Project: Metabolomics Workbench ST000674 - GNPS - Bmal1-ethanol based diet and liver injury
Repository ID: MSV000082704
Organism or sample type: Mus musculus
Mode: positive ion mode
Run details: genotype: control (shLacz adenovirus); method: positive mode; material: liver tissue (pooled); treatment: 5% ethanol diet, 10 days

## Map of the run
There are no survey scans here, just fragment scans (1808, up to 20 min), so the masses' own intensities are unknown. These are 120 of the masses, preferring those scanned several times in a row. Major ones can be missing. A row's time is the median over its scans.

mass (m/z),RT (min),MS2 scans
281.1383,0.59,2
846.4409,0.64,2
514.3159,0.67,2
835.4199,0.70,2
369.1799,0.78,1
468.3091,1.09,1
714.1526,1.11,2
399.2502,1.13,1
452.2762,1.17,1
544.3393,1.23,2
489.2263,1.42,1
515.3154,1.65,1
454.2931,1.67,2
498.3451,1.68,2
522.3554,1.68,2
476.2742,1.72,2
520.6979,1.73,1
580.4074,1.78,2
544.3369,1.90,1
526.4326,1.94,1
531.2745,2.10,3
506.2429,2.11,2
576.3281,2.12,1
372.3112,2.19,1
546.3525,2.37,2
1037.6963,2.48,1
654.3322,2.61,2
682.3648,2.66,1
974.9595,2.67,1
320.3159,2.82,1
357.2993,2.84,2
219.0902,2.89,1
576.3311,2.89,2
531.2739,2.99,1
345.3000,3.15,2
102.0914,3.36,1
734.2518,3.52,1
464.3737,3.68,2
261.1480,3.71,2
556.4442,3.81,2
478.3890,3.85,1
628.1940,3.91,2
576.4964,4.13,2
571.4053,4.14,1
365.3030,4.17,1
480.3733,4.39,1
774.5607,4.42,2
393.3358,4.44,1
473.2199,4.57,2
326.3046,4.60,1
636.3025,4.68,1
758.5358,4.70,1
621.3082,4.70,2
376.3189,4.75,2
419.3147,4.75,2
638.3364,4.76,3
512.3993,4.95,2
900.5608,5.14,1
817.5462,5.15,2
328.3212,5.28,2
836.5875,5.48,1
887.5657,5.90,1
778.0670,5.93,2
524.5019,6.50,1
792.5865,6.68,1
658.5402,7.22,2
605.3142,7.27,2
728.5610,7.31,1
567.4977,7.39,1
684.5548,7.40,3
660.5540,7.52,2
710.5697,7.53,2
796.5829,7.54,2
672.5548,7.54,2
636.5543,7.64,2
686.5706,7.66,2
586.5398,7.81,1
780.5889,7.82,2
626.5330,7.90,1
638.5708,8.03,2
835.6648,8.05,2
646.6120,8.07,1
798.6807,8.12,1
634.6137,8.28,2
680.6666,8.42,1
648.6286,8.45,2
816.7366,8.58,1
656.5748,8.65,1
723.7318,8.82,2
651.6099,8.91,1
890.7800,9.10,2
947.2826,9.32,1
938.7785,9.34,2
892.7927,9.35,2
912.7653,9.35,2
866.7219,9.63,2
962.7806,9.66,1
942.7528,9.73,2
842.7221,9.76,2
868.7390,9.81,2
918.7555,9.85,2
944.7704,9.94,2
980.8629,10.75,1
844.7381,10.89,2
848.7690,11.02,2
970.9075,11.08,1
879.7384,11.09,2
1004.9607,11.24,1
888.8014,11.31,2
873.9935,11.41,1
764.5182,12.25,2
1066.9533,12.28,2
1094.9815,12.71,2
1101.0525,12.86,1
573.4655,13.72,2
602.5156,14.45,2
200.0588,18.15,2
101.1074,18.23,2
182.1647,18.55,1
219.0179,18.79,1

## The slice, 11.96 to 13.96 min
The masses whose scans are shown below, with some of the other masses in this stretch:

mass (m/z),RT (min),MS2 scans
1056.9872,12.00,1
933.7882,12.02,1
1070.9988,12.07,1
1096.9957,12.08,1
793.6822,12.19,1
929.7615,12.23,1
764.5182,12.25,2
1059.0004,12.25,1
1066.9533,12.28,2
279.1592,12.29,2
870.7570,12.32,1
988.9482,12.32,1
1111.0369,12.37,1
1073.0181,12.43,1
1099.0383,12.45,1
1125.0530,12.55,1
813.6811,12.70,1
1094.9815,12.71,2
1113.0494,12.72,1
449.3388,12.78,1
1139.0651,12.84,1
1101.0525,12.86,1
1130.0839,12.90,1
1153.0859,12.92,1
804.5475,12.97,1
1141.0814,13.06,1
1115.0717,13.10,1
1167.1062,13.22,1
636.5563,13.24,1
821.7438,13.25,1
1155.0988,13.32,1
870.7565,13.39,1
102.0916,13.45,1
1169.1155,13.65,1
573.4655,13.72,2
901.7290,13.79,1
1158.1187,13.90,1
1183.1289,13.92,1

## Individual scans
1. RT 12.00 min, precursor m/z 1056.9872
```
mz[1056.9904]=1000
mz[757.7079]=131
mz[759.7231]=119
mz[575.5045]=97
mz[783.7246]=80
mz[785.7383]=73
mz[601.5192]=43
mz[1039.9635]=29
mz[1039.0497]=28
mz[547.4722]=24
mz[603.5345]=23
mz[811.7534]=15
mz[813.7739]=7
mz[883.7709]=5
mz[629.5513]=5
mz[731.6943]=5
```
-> Peaks explained: 759.7231 C50H95O4+, 757.7079 C50H93O4+. Tentative composition C68H130NO6+.

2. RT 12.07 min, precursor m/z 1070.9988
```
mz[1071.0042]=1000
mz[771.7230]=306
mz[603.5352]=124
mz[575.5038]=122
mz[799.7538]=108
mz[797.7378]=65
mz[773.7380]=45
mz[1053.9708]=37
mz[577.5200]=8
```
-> Neutral losses: NH3 to 1053.9708. Tentative composition C69H132NO6+.

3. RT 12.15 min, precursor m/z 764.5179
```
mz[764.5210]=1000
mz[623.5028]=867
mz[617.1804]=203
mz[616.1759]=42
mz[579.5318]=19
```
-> Fragments are those of a phosphatidylethanolamine. Mass fits PE 38:6, C43H74NO8P, as [M+H]+.

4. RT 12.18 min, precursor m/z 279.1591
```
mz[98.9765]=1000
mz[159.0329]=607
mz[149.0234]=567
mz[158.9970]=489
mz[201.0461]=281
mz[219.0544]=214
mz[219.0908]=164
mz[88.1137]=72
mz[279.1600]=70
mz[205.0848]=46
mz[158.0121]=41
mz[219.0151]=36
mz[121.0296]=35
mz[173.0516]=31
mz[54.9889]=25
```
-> Reads as calcium adduct ion (CaC10H27N2O4+).

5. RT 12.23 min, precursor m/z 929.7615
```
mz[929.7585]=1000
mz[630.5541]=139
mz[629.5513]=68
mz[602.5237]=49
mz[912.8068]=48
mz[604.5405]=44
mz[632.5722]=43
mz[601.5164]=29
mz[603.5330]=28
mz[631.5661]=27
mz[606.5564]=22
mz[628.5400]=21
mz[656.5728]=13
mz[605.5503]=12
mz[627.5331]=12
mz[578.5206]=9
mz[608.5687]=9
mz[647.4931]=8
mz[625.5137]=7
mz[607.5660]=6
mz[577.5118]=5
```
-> Tentative composition C59H102NaO6+.

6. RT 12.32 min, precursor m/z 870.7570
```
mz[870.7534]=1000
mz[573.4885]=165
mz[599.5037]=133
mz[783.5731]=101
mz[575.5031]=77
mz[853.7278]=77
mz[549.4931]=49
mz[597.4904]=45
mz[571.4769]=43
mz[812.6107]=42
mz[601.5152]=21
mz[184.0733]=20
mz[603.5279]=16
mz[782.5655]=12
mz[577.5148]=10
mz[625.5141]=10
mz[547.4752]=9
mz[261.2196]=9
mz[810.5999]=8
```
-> Fragments: 853.7278 C55H97O6+, 599.5037 C39H67O4+, 597.4904 C39H65O4+, 575.5031 C37H67O4+, 573.4885 C37H65O4+, 571.4769 C37H63O4+. Composition C55H100NO6+; not identified further. Likely class: Glycerolipids.

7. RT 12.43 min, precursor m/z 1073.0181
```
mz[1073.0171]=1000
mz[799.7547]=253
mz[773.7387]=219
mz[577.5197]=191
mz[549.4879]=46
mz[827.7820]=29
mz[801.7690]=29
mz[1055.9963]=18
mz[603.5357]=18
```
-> Assigned ions: 827.7820 C55H103O4+, 801.7690 C53H101O4+, 799.7547 C53H99O4+, 773.7387 C51H97O4+. Tentative composition C69H134NO6+.

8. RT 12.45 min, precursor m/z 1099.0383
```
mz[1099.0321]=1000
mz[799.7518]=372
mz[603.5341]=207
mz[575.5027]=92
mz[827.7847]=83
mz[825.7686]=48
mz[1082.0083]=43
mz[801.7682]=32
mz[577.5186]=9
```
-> Assigned ions: 1082.0083 C71H133O6+, 827.7847 C55H103O4+, 825.7686 C55H101O4+, 799.7518 C53H99O4+. Ion C71H136NO6+, likely [M+NH4]+ of C71H132O6; structure open. Likely class: Glycerolipids.

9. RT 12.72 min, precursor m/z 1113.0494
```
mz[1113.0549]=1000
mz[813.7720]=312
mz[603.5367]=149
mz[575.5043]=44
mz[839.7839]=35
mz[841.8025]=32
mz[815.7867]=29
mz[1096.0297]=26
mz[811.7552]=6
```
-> Fragments: 841.8025 C56H105O4+, 839.7839 C56H103O4+, 815.7867 C54H103O4+, 813.7720 C54H101O4+. Ion C72H138NO6+, likely [M+NH4]+ of C72H134O6; structure open. Likely class: Glycerolipids.

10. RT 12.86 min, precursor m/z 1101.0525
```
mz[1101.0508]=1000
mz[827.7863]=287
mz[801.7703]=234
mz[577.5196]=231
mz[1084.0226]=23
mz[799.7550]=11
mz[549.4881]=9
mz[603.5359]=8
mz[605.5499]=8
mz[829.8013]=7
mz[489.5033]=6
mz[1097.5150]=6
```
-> Fragment formulas: 1084.0226 C71H135O6+, 827.7863 C55H103O4+, 801.7703 C53H101O4+. Tentative composition C71H138NO6+.

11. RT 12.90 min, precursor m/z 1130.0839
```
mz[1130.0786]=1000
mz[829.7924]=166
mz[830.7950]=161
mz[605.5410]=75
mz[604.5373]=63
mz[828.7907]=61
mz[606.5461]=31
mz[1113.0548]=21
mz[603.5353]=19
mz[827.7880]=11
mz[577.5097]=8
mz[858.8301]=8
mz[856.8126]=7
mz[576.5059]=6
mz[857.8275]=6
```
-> Tentative composition C72H141N2O6+. This ion alone may not settle the call.

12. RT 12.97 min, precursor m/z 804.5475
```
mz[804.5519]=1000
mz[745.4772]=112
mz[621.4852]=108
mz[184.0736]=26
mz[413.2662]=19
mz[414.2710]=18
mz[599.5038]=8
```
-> Neutral losses: C3H9N to 745.4772. Ion C44H80NNaO8P+, likely [M+Na]+ of C44H80NO8P; structure open. Likely class: Glycerophospholipids.

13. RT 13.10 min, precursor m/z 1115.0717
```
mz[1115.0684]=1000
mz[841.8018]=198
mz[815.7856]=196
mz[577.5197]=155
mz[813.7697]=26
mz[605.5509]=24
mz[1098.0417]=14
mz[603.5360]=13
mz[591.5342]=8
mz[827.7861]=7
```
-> Assigned ions: 841.8018 C56H105O4+, 815.7856 C54H103O4+, 813.7697 C54H101O4+. Ion C72H140NO6+, likely [M+NH4]+ of C72H136O6; structure open. Likely class: Glycerolipids.

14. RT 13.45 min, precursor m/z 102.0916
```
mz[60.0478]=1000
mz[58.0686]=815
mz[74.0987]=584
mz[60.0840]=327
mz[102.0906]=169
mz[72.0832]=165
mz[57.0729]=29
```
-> Tentative composition C5H12NO+.

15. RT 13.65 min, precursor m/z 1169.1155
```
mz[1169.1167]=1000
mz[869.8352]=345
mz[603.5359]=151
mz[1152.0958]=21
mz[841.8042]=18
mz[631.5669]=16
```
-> Peaks explained: 1152.0958 C76H143O6+, 869.8352 C58H109O4+, 841.8042 C56H105O4+. Ion C76H146NO6+, likely [M+NH4]+ of C76H142O6; structure open. Likely class: Glycerolipids.

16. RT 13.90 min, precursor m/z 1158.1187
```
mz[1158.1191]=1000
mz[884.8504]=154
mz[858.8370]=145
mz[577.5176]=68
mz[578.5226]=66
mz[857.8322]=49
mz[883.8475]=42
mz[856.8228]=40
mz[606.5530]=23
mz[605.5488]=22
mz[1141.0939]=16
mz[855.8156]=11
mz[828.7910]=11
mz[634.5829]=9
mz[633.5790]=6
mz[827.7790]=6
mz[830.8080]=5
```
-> Neutral losses: NH3 to 1141.0939. Composition C75H146NO6+; not identified further. Likely class: Glycerolipids. The selected precursor is its M+1 isotope peak.

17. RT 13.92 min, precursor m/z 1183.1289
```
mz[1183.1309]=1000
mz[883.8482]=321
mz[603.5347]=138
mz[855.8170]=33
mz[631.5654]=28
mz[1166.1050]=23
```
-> Fragment formulas: 1166.1050 C77H145O6+, 883.8482 C59H111O4+, 855.8170 C57H107O4+. Ion C77H148NO6+, likely [M+NH4]+ of C77H144O6; structure open. Likely class: Glycerolipids.

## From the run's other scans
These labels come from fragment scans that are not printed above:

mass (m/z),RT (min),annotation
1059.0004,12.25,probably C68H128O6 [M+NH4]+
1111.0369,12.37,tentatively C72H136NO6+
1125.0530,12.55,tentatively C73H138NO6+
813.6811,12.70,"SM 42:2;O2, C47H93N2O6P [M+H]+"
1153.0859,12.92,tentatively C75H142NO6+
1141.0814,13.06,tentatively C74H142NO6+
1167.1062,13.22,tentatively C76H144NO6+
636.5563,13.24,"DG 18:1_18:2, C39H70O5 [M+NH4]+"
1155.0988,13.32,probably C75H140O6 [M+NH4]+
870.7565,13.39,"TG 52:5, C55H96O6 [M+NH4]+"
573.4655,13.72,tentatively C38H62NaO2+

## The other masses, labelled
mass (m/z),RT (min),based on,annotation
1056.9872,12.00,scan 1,tentatively C68H130NO6+
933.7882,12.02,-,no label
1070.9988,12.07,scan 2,tentatively C69H132NO6+
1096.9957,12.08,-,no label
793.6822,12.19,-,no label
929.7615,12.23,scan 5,tentatively C59H102NaO6+
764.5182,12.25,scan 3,"PE 38:6, C43H74NO8P [M+H]+"
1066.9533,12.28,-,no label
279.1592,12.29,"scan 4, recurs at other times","probably a calcium adduct ion (perhaps background, or a peak's tail)"
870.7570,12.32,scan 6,C55H100NO6+
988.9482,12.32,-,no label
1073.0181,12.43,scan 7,tentatively C69H134NO6+
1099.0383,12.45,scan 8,probably C71H132O6 [M+NH4]+
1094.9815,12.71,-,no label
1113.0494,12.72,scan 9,probably C72H134O6 [M+NH4]+
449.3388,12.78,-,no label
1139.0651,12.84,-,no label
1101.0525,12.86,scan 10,tentatively C71H138NO6+
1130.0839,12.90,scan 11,tentatively C72H141N2O6+
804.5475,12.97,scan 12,probably C44H80NO8P [M+Na]+
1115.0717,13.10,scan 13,probably C72H136O6 [M+NH4]+
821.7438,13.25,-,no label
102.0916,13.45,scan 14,tentatively C5H12NO+
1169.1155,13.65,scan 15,probably C76H142O6 [M+NH4]+
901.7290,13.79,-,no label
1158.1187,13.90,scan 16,perhaps an isotope peak of C75H146NO6+
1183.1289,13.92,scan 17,probably C77H144O6 [M+NH4]+